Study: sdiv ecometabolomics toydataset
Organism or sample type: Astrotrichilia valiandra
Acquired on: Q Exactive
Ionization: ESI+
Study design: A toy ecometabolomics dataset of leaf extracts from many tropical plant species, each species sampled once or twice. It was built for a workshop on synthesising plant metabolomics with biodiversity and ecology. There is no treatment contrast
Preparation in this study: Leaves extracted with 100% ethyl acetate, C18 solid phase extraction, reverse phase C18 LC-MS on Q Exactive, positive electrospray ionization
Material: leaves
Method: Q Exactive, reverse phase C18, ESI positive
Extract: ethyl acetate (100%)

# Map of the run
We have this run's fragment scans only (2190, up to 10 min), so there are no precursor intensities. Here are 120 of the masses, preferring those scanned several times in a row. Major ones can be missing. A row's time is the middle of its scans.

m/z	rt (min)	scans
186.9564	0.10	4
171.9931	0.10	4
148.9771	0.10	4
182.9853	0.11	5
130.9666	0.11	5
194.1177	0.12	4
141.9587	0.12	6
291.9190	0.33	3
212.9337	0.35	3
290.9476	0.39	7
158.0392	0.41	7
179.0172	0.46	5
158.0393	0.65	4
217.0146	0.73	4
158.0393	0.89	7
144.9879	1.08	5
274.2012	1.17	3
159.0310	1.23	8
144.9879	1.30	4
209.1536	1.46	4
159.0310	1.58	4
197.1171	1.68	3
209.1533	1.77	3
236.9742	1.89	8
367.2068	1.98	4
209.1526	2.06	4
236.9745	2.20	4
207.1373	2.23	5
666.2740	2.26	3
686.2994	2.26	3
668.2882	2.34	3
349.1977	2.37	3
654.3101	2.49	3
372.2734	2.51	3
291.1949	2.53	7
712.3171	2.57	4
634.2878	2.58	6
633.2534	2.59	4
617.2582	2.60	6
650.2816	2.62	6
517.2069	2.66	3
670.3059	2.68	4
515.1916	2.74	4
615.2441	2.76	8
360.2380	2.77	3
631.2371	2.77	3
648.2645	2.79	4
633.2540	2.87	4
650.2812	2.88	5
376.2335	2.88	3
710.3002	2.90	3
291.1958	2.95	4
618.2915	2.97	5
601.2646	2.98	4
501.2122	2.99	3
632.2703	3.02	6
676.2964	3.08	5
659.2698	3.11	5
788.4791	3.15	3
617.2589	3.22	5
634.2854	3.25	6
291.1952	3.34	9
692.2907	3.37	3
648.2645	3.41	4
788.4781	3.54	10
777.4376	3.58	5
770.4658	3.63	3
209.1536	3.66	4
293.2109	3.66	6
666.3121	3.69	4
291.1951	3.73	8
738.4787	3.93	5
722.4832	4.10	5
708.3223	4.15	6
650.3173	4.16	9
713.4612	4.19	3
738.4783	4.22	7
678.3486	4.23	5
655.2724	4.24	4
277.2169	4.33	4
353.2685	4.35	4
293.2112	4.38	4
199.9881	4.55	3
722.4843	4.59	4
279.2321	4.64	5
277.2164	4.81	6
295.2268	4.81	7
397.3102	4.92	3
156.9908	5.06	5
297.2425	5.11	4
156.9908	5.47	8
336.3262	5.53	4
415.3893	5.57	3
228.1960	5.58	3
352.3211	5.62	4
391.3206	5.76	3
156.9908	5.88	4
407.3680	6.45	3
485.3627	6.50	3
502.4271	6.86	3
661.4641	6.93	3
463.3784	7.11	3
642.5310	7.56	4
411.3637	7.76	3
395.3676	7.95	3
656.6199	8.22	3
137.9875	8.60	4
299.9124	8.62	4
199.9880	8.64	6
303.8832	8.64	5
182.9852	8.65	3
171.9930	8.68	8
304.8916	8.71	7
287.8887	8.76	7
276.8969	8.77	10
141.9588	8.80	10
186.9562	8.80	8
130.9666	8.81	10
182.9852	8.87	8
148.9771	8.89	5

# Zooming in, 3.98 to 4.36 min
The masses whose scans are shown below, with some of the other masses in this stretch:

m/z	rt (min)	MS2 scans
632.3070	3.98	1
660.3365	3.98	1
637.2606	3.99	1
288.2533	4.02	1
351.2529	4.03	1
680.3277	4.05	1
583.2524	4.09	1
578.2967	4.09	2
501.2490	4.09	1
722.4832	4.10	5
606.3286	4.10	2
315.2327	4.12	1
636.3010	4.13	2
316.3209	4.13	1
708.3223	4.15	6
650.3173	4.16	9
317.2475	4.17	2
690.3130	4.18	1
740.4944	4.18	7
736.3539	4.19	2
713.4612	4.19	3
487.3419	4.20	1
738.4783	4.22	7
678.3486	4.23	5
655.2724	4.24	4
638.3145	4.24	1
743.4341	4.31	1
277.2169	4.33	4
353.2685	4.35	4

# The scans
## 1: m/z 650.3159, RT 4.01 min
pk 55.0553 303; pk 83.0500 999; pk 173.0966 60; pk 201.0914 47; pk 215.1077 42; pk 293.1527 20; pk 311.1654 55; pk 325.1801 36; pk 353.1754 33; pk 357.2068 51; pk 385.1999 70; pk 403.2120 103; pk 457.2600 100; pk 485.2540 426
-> Likely formula C33H44O12 ([M+NH4]+, ion C33H48NO12+). (p = 0.98)

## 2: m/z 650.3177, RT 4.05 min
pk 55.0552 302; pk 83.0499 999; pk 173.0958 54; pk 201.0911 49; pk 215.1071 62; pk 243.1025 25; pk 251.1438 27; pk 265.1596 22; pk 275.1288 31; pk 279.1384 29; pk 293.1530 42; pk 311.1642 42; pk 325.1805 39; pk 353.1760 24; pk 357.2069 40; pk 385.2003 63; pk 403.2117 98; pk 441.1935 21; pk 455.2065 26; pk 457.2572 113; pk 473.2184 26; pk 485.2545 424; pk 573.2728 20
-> Likely formula C33H44O12 ([M+NH4]+, ion C33H48NO12+). (p = 0.98)

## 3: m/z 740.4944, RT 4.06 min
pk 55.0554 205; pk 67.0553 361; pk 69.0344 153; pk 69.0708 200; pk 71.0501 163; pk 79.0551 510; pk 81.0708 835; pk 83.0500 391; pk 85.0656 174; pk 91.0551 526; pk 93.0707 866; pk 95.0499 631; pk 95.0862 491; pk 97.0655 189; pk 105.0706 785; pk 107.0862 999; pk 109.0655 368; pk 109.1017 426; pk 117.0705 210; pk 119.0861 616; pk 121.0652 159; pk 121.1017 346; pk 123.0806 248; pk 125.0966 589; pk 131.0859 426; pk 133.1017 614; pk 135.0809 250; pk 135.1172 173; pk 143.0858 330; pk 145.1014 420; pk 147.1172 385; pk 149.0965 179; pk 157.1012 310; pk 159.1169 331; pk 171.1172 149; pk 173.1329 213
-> Likely formula C40H66O11 ([M+NH4]+, ion C40H70NO11+). (p = 0.88)

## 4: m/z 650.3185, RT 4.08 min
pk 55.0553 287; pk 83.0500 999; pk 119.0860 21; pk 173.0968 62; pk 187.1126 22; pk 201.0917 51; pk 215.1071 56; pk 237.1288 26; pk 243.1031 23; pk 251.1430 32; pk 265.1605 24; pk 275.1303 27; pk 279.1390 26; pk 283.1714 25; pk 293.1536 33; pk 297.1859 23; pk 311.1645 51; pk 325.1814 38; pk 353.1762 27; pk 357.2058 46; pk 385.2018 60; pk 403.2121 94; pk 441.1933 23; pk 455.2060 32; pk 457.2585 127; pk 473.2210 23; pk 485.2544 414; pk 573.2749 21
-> Likely formula C33H44O12 ([M+NH4]+, ion C33H48NO12+). (p = 0.98)

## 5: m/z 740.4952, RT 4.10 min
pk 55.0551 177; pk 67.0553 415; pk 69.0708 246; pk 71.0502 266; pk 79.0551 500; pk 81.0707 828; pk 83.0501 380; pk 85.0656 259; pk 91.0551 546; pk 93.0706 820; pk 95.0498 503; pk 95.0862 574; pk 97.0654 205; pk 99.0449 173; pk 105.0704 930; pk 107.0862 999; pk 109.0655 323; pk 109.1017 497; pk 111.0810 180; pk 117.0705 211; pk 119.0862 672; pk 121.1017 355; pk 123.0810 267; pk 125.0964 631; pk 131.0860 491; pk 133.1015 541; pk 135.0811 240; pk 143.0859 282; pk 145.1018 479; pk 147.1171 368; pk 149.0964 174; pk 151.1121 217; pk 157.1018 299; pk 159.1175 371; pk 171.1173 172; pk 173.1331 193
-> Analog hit: a known compound | CC1(C)CCC2(C(=O)OC3OC(CO)C(O)C(O)C3O)CCC3(C)C(=CCC4C5(C)CC(O)C(O)C(C)(C)C5C(O)CC43C)C2C1O | [M+NH4]+ | delta +56.0626 | +C4H8. Formula C40H66O11, [M+NH4]+. The link is tentative.

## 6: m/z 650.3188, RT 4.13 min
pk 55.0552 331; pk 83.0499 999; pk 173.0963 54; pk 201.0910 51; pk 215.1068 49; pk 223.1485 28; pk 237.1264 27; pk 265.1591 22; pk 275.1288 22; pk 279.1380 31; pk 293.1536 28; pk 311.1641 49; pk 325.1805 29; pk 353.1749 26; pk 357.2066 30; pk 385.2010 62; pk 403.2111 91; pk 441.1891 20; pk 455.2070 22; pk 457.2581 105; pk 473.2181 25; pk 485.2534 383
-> Likely formula C33H44O12 ([M+NH4]+, ion C33H48NO12+). (p = 0.98)

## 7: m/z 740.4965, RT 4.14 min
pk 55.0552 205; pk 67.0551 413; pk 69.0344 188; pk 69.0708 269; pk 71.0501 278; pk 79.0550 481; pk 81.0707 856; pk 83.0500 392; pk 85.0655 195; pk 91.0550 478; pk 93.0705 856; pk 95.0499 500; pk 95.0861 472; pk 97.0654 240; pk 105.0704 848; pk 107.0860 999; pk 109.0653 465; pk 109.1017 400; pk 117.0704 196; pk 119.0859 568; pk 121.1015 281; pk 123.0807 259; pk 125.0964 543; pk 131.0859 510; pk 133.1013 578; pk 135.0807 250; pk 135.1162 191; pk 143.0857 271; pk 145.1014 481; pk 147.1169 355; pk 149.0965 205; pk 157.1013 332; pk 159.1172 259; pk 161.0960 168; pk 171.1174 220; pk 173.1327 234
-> Likely formula C40H66O11 ([M+NH4]+, ion C40H70NO11+). (p = 0.88)

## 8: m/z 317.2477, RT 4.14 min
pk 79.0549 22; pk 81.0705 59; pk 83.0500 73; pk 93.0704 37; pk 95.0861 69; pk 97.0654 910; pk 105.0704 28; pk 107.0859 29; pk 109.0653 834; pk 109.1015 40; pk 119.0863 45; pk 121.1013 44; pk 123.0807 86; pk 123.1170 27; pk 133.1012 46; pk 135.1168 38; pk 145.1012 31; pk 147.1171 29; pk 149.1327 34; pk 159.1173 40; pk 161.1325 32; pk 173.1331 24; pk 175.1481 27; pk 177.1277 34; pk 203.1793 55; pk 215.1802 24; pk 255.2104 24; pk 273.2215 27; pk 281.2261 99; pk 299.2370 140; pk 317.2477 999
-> [M+H]+ of C21H32O2; best candidate, uncertain: 20-hydroxypregn-4-en-3-one, CC(O)C1CCC2C3CCC4=CC(=O)CCC4(C)C3CCC12C. (p = 0.57).
Candidates for C21H32O2 [M+H]+, with the chance of each: 20-hydroxypregn-4-en-3-one, CC(O)C1CCC2C3CCC4=CC(=O)CCC4(C)C3CCC12C 0.57; Calusterone, CC1CC2=CC(=O)CCC2(C)C2CCC3(C)C(CCC3(C)O)C12 0.07; CC1CC2=CC(=O)CCC2(C)C2CCC3(C)C(O)CCC3C12C 0.04; something else 0.32

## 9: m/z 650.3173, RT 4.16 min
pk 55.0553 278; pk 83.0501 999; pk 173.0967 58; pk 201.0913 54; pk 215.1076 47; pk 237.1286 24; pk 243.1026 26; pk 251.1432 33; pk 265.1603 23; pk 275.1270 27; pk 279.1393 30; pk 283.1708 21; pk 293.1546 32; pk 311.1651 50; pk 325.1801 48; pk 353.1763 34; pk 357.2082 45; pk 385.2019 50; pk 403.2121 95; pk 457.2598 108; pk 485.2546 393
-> Likely formula C33H44O12 ([M+NH4]+, ion C33H48NO12+). (p = 0.98)

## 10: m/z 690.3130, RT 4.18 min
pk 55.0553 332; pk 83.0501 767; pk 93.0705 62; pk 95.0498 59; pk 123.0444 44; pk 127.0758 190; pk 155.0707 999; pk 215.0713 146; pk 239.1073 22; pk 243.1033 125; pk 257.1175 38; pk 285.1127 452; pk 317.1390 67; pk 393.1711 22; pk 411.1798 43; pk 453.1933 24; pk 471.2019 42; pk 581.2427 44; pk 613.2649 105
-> The ion is C35H48NO13+. Another ion of the same compound would help confirm this. (p = 0.95)

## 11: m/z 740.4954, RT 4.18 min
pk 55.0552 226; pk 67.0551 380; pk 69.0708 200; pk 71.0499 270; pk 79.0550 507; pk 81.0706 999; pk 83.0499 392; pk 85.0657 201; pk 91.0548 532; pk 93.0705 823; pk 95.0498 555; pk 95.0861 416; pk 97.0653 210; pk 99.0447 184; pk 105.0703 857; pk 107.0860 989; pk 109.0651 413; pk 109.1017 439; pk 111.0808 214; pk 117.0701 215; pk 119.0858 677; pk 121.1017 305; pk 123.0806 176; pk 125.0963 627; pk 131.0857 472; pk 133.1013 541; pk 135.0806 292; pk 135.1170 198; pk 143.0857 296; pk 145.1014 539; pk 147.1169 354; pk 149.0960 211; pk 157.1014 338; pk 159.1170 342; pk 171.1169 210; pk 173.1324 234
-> Level 3: related to the [M+NH4]+ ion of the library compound, CC1(C)CCC2(C(=O)OC3OC(CO)C(O)C(O)C3O)CCC3(C)C(=CCC4C5(C)CC(O)C(O)C(C)(C)C5C(O)CC43C)C2C1O, with +C4H8 (+56.0626 Da). Formula C40H66O11, [M+NH4]+. The link is tentative.

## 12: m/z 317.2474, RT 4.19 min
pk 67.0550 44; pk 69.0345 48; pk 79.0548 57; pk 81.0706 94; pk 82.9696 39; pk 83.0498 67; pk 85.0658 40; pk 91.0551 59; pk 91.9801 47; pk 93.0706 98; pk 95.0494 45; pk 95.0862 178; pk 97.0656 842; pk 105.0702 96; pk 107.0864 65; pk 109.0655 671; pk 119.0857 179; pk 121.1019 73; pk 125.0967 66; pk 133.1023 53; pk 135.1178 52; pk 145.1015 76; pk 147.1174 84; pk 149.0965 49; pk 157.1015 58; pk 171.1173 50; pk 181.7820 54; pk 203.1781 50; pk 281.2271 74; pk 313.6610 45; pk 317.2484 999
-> [M+H]+ of C21H32O2; best candidate, uncertain: 20-hydroxypregn-4-en-3-one, CC(O)C1CCC2C3CCC4=CC(=O)CCC4(C)C3CCC12C. (p = 0.52).
Candidates for C21H32O2 [M+H]+, with the chance of each: 20-hydroxypregn-4-en-3-one, CC(O)C1CCC2C3CCC4=CC(=O)CCC4(C)C3CCC12C 0.52; Calusterone, CC1CC2=CC(=O)CCC2(C)C2CCC3(C)C(CCC3(C)O)C12 0.07; CC1CC2=CC(=O)CCC2(C)C2CCC3(C)C(O)CCC3C12C 0.04; something else 0.37

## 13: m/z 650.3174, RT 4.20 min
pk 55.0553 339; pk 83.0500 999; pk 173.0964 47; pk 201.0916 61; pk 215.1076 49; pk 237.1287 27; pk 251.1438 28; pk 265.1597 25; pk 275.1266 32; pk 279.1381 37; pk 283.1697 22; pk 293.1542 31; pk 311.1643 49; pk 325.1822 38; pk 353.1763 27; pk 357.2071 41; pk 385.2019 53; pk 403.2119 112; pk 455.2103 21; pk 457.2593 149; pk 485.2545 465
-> Likely formula C33H44O12 ([M+NH4]+, ion C33H48NO12+). (p = 0.98)

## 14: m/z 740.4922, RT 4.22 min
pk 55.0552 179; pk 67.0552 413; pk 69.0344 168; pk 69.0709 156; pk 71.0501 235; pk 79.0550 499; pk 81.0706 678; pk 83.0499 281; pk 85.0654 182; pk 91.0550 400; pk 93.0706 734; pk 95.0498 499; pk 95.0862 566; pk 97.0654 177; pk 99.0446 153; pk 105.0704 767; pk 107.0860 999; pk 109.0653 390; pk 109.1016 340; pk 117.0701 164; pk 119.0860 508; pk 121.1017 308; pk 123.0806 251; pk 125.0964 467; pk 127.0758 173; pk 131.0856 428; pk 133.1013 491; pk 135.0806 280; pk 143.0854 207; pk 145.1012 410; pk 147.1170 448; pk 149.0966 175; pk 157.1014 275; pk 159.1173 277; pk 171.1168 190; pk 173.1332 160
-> Likely formula C40H66O11 ([M+NH4]+, ion C40H70NO11+). (p = 0.88)

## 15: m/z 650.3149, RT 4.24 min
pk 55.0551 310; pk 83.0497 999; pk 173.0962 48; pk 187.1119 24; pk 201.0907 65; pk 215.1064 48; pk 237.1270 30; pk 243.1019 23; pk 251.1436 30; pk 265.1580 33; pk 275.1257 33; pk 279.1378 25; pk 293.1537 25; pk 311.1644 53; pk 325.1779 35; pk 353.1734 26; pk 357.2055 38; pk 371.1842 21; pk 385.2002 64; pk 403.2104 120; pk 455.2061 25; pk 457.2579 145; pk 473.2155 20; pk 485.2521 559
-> Likely formula C33H44O12 ([M+NH4]+, ion C33H48NO12+). (p = 0.98)

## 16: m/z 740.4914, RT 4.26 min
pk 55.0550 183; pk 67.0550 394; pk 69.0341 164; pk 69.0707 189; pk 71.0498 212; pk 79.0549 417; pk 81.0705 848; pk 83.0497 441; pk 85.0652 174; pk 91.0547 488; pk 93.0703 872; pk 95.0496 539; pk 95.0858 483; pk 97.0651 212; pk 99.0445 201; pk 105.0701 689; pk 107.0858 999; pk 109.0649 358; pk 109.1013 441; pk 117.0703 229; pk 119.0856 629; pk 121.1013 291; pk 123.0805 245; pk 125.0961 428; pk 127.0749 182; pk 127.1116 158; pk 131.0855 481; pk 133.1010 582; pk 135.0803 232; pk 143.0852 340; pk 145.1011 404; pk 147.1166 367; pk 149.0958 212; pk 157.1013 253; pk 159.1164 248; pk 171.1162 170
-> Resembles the [M+NH4]+ spectrum of a known compound (CC1(C)CCC2(C(=O)OC3OC(CO)C(O)C(O)C3O)CCC3(C)C(=CCC4C5(C)CC(O)C(O)C(C)(C)C5C(O)CC43C)C2C1O, m/z 684.4317); the precursor differs by +C4H8. Ion C40H70NO11+, neutral C40H66O11. The scaffold is a hypothesis.

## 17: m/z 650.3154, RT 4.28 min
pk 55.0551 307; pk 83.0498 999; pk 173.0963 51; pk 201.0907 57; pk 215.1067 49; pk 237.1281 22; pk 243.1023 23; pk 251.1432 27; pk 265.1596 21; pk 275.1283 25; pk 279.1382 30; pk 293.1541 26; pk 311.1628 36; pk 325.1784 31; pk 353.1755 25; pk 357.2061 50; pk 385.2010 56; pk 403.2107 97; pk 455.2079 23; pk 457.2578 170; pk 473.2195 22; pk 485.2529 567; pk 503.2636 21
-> Likely formula C33H44O12 ([M+NH4]+, ion C33H48NO12+). (p = 0.98)

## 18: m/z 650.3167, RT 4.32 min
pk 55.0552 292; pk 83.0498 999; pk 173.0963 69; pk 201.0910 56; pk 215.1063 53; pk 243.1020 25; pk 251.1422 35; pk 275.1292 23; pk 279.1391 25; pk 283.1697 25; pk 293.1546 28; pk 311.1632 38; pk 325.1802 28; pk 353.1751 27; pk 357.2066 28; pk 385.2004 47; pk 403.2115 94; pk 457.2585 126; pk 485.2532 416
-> Likely formula C33H44O12 ([M+NH4]+, ion C33H48NO12+). (p = 0.98)

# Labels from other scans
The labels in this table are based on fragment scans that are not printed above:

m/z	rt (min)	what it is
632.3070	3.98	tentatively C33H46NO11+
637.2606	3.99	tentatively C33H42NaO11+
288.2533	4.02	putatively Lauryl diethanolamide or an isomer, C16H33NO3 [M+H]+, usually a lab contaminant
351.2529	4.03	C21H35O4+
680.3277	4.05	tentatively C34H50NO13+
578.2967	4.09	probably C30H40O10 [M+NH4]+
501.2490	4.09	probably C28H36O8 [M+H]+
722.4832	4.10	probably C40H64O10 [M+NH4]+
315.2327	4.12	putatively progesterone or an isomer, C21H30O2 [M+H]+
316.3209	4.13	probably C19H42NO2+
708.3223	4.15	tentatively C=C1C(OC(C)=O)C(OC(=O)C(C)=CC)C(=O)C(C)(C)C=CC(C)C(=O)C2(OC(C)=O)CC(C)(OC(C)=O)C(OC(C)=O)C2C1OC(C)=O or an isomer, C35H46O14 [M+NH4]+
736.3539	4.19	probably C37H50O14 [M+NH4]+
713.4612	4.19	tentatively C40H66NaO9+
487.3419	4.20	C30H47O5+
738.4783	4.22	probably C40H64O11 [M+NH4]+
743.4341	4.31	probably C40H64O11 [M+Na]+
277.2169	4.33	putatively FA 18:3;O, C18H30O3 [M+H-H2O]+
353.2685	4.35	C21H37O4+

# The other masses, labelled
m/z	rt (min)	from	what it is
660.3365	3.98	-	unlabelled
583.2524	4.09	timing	probably [M+Na]+ of the molecule that gives 578.2967 (C30H40O10)
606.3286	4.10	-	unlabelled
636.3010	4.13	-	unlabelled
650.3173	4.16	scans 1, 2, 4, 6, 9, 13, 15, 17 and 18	probably C33H44O12 [M+NH4]+
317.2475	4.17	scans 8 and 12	tentatively 20-hydroxypregn-4-en-3-one, C21H32O2 [M+H]+
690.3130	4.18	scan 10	probably C35H48NO13+
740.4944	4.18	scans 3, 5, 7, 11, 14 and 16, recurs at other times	probably C40H66O11 [M+NH4]+ (perhaps background, or a peak's tail)
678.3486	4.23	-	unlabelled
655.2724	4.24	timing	probably [M+Na]+ of the molecule that gives 650.3173 (C33H44O12)
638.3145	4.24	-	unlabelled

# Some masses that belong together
- At 4.09 min, 2 masses probably come from one molecule, C30H40O10: 578.2967 [M+NH4]+ and 583.2524 [M+Na]+.
- At 4.16 min, 2 masses probably come from one molecule, C33H44O12: 650.3173 [M+NH4]+ and 655.2724 [M+Na]+.